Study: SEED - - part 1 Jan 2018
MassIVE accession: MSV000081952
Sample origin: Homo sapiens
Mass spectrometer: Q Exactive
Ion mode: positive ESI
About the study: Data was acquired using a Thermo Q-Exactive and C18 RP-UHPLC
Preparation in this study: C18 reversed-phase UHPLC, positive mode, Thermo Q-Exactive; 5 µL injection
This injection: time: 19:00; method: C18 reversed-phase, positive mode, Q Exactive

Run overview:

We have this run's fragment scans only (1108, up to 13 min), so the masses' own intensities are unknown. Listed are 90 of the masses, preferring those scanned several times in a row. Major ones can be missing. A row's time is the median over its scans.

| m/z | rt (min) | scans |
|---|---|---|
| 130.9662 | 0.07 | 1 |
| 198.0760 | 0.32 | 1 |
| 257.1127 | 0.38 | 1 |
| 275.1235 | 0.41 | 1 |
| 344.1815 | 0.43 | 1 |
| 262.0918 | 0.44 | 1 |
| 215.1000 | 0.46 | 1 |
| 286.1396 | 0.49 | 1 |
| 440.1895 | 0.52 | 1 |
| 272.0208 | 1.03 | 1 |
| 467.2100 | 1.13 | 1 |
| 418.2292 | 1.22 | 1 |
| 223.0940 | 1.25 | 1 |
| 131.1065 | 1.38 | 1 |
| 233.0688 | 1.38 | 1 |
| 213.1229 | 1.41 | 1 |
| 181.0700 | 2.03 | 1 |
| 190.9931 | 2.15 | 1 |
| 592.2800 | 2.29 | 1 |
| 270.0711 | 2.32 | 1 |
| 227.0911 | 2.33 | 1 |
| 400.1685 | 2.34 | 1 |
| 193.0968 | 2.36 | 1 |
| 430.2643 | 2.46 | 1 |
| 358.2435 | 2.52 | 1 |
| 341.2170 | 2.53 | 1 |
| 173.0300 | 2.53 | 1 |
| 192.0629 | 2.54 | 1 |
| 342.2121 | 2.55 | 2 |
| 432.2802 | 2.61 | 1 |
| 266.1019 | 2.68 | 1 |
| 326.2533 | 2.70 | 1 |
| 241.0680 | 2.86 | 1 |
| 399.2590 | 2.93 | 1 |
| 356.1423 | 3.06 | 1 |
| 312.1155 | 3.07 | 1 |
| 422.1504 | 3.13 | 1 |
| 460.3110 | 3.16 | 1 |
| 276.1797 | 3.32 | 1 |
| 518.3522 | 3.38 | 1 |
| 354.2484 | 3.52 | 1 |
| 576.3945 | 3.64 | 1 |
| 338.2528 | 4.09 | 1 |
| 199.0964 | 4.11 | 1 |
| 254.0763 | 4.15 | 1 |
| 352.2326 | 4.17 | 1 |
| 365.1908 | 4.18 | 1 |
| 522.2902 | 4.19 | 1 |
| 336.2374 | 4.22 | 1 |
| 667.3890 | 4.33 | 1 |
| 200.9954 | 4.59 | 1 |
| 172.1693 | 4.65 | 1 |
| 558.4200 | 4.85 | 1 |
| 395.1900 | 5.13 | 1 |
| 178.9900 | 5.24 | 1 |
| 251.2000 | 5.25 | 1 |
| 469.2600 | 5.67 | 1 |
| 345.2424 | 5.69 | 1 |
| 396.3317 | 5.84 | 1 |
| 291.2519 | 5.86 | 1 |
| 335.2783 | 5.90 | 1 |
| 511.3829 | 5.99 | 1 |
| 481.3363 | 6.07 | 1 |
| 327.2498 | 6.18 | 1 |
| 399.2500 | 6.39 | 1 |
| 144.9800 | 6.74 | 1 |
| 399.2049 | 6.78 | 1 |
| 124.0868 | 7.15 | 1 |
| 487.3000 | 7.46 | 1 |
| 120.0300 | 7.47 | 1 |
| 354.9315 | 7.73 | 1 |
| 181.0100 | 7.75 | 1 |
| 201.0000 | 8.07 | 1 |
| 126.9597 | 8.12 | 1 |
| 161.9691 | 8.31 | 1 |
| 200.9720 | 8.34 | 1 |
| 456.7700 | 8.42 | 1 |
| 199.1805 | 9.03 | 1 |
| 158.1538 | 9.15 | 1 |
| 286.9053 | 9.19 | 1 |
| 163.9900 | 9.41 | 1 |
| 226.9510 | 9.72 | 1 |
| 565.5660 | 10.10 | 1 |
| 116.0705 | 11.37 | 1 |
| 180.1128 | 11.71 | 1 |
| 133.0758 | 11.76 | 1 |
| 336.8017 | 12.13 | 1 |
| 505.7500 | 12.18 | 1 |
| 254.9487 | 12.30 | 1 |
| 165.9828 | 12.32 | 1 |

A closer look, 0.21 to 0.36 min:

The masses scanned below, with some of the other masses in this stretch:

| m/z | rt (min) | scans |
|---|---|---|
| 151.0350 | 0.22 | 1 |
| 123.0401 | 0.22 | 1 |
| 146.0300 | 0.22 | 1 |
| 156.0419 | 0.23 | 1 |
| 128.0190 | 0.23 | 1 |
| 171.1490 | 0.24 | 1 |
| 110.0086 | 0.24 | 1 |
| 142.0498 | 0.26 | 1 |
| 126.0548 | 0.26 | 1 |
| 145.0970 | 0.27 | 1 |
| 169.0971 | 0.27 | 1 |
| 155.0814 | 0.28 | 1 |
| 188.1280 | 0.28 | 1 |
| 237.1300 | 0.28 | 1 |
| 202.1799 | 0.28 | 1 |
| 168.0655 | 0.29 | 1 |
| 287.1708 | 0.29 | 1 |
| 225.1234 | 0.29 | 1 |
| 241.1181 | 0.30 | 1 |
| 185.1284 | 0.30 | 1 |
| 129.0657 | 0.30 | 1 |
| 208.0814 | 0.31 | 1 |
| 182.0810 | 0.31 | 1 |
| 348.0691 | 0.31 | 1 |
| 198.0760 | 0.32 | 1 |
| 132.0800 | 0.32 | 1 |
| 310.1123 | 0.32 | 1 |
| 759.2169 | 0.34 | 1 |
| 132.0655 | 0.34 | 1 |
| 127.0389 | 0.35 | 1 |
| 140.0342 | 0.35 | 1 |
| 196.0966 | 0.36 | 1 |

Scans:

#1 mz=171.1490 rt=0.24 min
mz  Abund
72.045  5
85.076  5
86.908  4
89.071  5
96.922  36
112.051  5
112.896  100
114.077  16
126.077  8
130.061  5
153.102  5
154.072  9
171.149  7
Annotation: Best ion formula, uncertain: C9H19N2O+. This scan alone may not settle the call. Much of the strong signal is not assigned to this ion.

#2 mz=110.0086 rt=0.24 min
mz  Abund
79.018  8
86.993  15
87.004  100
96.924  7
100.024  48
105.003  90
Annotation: Likely magnesium adduct ion: MgC3H4NO2+. (p = 0.78)

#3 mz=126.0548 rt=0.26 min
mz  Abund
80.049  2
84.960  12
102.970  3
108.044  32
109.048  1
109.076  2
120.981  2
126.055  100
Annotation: Likely formula C6H7NO2 ([M+H]+, ion C6H8NO2+). (p = 0.94). Likely class: Phenols.
Annotated peaks:
80.049 C5H6N+ (CH2O2 lost)
108.044 C6H6NO+ (H2O lost)
126.055 C6H8NO2+ precursor
Ranked candidates for C6H7NO2 [M+H]+:
4-aminobenzene-1,3-diol, Nc1ccc(O)cc1O, p=15%
4-Aminocatechol, Nc1ccc(O)c(O)c1, p=12%
3-aminobenzene-1,2-diol, Nc1cccc(O)c1O, p=7%
2-aminobenzene-1,3-diol, Nc1c(O)cccc1O, p=5%
aminohydroquinone, Nc1cc(O)ccc1O, p=4%
none of these, p=57%

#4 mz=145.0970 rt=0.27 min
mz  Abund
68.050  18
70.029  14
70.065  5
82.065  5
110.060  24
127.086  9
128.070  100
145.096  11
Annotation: Composition C6H13N2O2+; not identified further. (p = 1.00).
Annotated peaks:
68.050 C4H6N+ (C2H7NO2 lost)
70.029 C3H4NO+ (C3H9NO lost)
70.065 C4H8N+ (C2H5NO2 lost)
82.065 C5H8N+ (CH5NO2 lost)
110.060 C6H8NO+ (H2O + NH3 lost)
127.086 C6H11N2O+ (H2O lost)
128.070 C6H10NO2+ (NH3 lost)
145.096 C6H13N2O2+ precursor

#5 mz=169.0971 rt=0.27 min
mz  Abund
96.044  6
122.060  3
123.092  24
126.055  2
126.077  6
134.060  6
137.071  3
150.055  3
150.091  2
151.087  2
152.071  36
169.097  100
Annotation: Composition C8H13N2O2+; not identified further. (p = 1.00).
Annotated peaks:
96.044 C5H6NO+ (C3H7NO lost)
122.060 C7H8NO+ (CH5NO lost)
123.092 C7H11N2+ (CH2O2 lost)
126.055 C6H8NO2+ (C2H5N lost)
134.060 C8H8NO+ (H2O + NH3 lost)
137.071 C7H9N2O+ (CH4O lost)
151.087 C8H11N2O+ (H2O lost)
152.071 C8H10NO2+ (NH3 lost)
169.097 C8H13N2O2+ precursor

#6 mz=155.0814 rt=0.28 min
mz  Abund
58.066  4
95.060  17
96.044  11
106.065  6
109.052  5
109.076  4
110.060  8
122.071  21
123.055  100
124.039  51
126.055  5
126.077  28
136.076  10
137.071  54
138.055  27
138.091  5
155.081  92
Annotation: Likely formula C7H10N2O2 ([M+H]+, ion C7H11N2O2+). (p = 0.78).
Annotated peaks:
58.066 C3H8N+ (C4H3NO2 lost)
95.060 C5H7N2+ (C2H4O2 lost)
96.044 C5H6NO+ (C2H5NO lost)
109.076 C6H9N2+ (CH2O2 lost)
110.060 C6H8NO+ (CH3NO lost)
123.055 C6H7N2O+ (CH4O lost)
124.039 C6H6NO2+ (CH5N lost)
126.055 C6H8NO2+ (CH3N lost)
137.071 C7H9N2O+ (H2O lost)
138.055 C7H8NO2+ (NH3 lost)
155.081 C7H11N2O2+ precursor

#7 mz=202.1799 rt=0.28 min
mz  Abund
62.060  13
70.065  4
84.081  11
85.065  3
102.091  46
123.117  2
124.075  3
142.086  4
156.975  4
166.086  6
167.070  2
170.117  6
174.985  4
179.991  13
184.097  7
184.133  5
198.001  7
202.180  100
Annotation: Likely formula C11H23NO2 ([M+H]+, ion C11H24NO2+). (p = 0.80).
Annotated peaks:
62.060 C2H8NO+
70.065 C4H8N+
84.081 C5H10N+
85.065 C5H9O+
102.091 C5H12NO+
123.117 C9H15+
202.180 C11H24NO2+ precursor
Ranked candidates for C11H23NO2 [M+H]+:
4-Hydroxy-1-(2-hydroxyethyl)-2,2,6,6-tetramethylpiperidine, CC1(C)CC(O)CC(C)(C)N1CCO, p=20%
none of these, p=80%

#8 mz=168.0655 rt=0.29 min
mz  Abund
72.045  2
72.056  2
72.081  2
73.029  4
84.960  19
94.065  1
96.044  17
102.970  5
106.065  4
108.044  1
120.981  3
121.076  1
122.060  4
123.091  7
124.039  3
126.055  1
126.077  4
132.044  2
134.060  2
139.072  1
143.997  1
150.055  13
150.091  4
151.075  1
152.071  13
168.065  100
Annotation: Best ion formula, uncertain: C8H10NO3+.

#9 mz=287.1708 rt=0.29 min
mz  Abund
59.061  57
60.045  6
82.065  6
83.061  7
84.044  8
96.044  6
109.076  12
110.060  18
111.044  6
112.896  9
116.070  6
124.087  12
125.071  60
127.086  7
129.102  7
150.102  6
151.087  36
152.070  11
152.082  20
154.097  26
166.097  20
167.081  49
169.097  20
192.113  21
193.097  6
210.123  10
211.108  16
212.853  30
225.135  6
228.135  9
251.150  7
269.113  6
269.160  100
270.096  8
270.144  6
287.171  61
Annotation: Best ion formula, uncertain: C12H23N4O4+. (p = 0.70).
Annotated peaks:
59.061 C2H7N2+
60.045 C2H6NO+
82.065 C5H8N+
83.061 C4H7N2+
84.044 C4H6NO+
96.044 C5H6NO+
109.076 C6H9N2+
110.060 C6H8NO+
111.044 C6H7O2+
116.070 C5H10NO2+
124.087 C6H10N3+
125.071 C6H9N2O+
127.086 C6H11N2O+
129.102 C6H13N2O+
150.102 C8H12N3+
151.087 C8H11N2O+
152.070 C8H10NO2+
152.082 C7H10N3O+
154.097 C7H12N3O+
166.097 C8H12N3O+
167.081 C8H11N2O2+
169.097 C8H13N2O2+
192.113 C10H14N3O+
193.097 C10H13N2O2+
210.123 C10H16N3O2+ (C2H7NO2 lost)
211.108 C10H15N2O3+ (C2H8N2O lost)
225.135 C10H17N4O2+ (C2H6O2 lost)
251.150 C12H19N4O2+ (2 H2O lost)
269.160 C12H21N4O3+ (H2O lost)
270.144 C12H20N3O4+ (NH3 lost)
287.171 C12H23N4O4+ precursor

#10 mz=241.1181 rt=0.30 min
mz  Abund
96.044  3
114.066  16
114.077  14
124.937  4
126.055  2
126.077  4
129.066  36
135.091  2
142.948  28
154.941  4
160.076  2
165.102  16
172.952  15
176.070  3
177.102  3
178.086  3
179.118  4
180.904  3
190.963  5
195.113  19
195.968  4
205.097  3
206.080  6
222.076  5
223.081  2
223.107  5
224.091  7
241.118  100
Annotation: Composition C11H17N2O4+; not identified further.

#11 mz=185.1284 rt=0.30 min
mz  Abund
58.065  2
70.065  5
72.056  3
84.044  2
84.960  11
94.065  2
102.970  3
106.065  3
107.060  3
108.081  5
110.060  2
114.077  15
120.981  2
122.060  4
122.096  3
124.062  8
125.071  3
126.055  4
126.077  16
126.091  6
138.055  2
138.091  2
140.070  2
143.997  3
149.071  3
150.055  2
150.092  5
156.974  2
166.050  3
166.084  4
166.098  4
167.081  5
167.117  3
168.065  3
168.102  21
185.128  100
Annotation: Composition C9H17N2O2+; not identified further.

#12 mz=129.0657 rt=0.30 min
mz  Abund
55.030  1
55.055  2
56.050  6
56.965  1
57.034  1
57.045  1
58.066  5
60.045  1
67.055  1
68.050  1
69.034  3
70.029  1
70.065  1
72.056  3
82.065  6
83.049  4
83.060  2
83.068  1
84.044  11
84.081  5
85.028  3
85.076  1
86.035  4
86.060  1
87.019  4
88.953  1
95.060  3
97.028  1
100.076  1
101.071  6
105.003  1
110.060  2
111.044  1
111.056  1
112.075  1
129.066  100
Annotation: Composition C5H9N2O2+; not identified further. (p = 1.00).
Annotated peaks:
55.030 C2H3N2+ (C3H6O2 lost)
55.055 C4H7+ (CH2N2O2 lost)
56.050 C3H6N+ (C2H3NO2 lost)
57.034 C3H5O+ (C2H4N2O lost)
57.045 C2H5N2+ (C3H4O2 lost)
58.066 C3H8N+ (C2HNO2 lost)
60.045 C2H6NO+ (C3H3NO lost)
68.050 C4H6N+ (CH3NO2 lost)
69.034 C4H5O+ (CH4N2O lost)
70.029 C3H4NO+ (C2H5NO lost)
70.065 C4H8N+ (CHNO2 lost)
83.060 C4H7N2+ (CH2O2 lost)
84.044 C4H6NO+ (CH3NO lost)
85.028 C4H5O2+ (CH4N2 lost)
85.076 C4H9N2+ (CO2 lost)
86.060 C4H8NO+ (HNCO lost)
87.019 C2H3N2O2+ (C3H6 lost)
101.071 C4H9N2O+ (CO lost)
111.056 C5H7N2O+ (H2O lost)
129.066 C5H9N2O2+ precursor
Ranked candidates for C5H8N2O2 [M+H]+:
5,6-dihydro thymine, CC1CNC(=O)NC1=O, p=7%
pyroglutamine, NC1CCC(=O)NC1=O, p=6%
none of these, p=87%

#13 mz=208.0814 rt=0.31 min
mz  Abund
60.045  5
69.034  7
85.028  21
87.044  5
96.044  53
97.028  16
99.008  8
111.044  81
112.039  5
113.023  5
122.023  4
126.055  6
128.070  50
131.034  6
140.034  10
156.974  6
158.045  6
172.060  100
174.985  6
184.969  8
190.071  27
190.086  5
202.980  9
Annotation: Likely formula C7H13NO6 ([M+H]+, ion C7H14NO6+). (p = 0.95).
Annotated peaks:
60.045 C2H6NO+
69.034 C4H5O+
85.028 C4H5O2+
87.044 C4H7O2+
96.044 C5H6NO+
97.028 C5H5O2+
99.008 C4H3O3+
111.044 C6H7O2+
112.039 C5H6NO2+
113.023 C5H5O3+
122.023 C6H4NO2+
126.055 C6H8NO2+
128.070 C6H10NO2+ (CH4O4 lost)
131.034 C5H7O4+ (C2H7NO2 lost)
140.034 C6H6NO3+
158.045 C6H8NO4+
172.060 C7H10NO4+ (2 H2O lost)
190.071 C7H12NO5+ (H2O lost)

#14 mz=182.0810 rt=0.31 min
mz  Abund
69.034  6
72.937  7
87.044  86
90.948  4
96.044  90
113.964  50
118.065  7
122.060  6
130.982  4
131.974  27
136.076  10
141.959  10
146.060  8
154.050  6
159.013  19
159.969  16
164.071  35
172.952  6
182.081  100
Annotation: Likely Tyrosine, NC(Cc1ccc(O)cc1)C(=O)O (C9H11NO3, [M+H]+). This scan alone may not settle the call. (p = 0.71).
Annotated peaks:
69.034 C4H5O+
87.044 C4H7O2+ (C5H5NO lost)
96.044 C5H6NO+ (C4H6O2 lost)
118.065 C8H8N+ (CH2O2 + H2O lost)
122.060 C7H8NO+ (C2H4O2 lost)
136.076 C8H10NO+ tyrosine immonium
146.060 C9H8NO+ (2 H2O lost)
154.050 C7H8NO3+ (C2H4 lost)
164.071 C9H10NO2+ (H2O lost)
182.081 C9H12NO3+ precursor
Ranked candidates for C9H11NO3 [M+H]+:
Tyrosine, NC(Cc1ccc(O)cc1)C(=O)O, p=71%
none of these, p=29%

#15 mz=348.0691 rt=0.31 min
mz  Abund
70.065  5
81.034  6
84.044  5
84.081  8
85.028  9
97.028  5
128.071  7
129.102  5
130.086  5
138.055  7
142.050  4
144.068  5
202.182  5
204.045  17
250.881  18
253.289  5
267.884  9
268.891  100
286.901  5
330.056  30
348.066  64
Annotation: Low-mass fragments fit 138.055 C7H8NO2+, 130.086 C6H12NO2+, 128.071 C6H10NO2+, 85.028 C4H5O2+, 84.081 C5H10N+, 84.044 C4H6NO+, 81.034 C5H5O+, 70.065 C4H8N+. No confident formula. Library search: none.

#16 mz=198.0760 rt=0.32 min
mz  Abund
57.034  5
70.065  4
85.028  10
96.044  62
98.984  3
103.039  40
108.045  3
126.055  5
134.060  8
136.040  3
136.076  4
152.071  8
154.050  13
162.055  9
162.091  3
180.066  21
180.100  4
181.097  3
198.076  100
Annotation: Composition C9H12NO4+; not identified further. (p = 1.00).
Annotated peaks:
57.034 C3H5O+
70.065 C4H8N+
85.028 C4H5O2+
96.044 C5H6NO+
103.039 C4H7O3+ (C5H5NO lost)
108.045 C6H6NO+ (C3H6O3 lost)
126.055 C6H8NO2+ (C3H4O2 lost)
134.060 C8H8NO+ (CH2O2 + H2O lost)
136.040 C7H6NO2+ (C2H6O2 lost)
136.076 C8H10NO+ (CH2O3 lost)
152.071 C8H10NO2+ (CH2O2 lost)
154.050 C7H8NO3+ (C2H4O lost)
162.055 C9H8NO2+ (2 H2O lost)
180.066 C9H10NO3+ (H2O lost)
198.076 C9H12NO4+ precursor
Ranked candidates for C9H12NO4 [M]+:
O=C(O)C(O)CC[n+]1cccc(O)c1 (in silico), p=13%
none of these, p=87%

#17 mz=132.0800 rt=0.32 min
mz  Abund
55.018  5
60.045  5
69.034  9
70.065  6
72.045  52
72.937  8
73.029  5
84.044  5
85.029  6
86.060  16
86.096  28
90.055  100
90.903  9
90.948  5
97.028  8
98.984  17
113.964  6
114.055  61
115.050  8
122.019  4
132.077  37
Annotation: Best ion formula, uncertain: C9H10N+. The call may need more than this one scan. Much of the strong signal is not assigned to this ion.

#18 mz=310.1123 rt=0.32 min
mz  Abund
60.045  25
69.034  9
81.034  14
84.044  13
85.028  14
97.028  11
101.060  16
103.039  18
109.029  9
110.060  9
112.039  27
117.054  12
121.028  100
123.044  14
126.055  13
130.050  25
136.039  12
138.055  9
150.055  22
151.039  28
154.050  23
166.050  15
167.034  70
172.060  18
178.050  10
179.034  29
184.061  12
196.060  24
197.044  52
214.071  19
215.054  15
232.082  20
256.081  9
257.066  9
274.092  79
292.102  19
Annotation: C11H19NO9, seen as [M+H]+. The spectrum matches N-acetylneuraminate, CC(O)=NC1C(O)CC(O)(C(=O)O)OC1C(O)C(O)CO (MSI level 2). The spectrum does not separate it from Aceneuramic acid (CC(=O)NC(C(O)CC(=O)C(=O)O)C(O)C(O)C(O)CO).
Annotated peaks:
60.045 C2H6NO+
81.034 C5H5O+
84.044 C4H6NO+
85.028 C4H5O2+
103.039 C4H7O3+
109.029 C6H5O2+
110.060 C6H8NO+
112.039 C5H6NO2+
121.028 C7H5O2+
123.044 C7H7O2+
126.055 C6H8NO2+
130.050 C5H8NO3+
136.039 C7H6NO2+
138.055 C7H8NO2+
150.055 C8H8NO2+
151.039 C8H7O3+
154.050 C7H8NO3+
166.050 C8H8NO3+
167.034 C8H7O4+
172.060 C7H10NO4+
178.050 C9H8NO3+
179.034 C9H7O4+
184.061 C8H10NO4+
196.060 C9H10NO4+
197.044 C9H9O5+
214.071 C9H12NO5+
215.054 C9H11O6+
232.082 C9H14NO6+ (C2H6O3 lost)
256.081 C11H14NO6+ (3 H2O lost)
274.092 C11H16NO7+ (2 H2O lost)
292.102 C11H18NO8+ (H2O lost)

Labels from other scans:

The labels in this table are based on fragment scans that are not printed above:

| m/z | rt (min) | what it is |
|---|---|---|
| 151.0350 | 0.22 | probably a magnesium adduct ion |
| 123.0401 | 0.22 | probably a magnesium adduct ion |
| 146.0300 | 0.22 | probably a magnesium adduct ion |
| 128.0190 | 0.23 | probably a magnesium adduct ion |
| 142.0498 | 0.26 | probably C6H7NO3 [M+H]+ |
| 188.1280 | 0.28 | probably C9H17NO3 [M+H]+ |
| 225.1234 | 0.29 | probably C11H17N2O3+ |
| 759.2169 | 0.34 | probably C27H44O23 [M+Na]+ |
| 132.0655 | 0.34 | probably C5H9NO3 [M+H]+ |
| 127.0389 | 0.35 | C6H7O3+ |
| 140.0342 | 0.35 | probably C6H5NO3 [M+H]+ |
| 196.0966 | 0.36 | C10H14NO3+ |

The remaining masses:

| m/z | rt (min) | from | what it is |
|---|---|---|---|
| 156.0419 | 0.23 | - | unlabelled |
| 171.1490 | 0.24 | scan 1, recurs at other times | tentatively C9H19N2O+ (the spectrum may be mixed) (perhaps background, or a peak's tail) |
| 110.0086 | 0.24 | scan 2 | probably a magnesium adduct ion |
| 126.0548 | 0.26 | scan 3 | probably C6H7NO2 [M+H]+ |
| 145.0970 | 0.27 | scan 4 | C6H13N2O2+ |
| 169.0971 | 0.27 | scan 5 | C8H13N2O2+ |
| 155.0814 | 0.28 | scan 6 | probably C7H10N2O2 [M+H]+ |
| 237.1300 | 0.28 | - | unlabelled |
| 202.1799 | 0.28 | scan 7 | probably C11H23NO2 [M+H]+ |
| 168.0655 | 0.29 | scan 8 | tentatively C8H10NO3+ |
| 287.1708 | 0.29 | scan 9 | tentatively C12H23N4O4+ |
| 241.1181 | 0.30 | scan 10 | probably C11H17N2O4+ |
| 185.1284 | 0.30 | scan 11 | probably C9H17N2O2+ |
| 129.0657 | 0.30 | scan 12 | C5H9N2O2+ |
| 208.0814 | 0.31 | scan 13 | probably C7H13NO6 [M+H]+ |
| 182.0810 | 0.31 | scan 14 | likely Tyrosine, C9H11NO3 [M+H]+ |
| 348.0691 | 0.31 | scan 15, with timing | probably [M+K]+ of the molecule that gives 310.1123 (putatively N-acetylneuraminate or an isomer) |
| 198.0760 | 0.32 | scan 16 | C9H12NO4+ |
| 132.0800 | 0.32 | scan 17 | tentatively C9H10N+ (the spectrum may be mixed) |
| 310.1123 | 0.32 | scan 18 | putatively N-acetylneuraminate or an isomer, C11H19NO9 [M+H]+ |

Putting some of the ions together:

- At 0.32 min, 2 masses probably come from one molecule, putatively N-acetylneuraminate or an isomer (C11H19NO9): 310.1123 [M+H]+ and 348.0691 [M+K]+.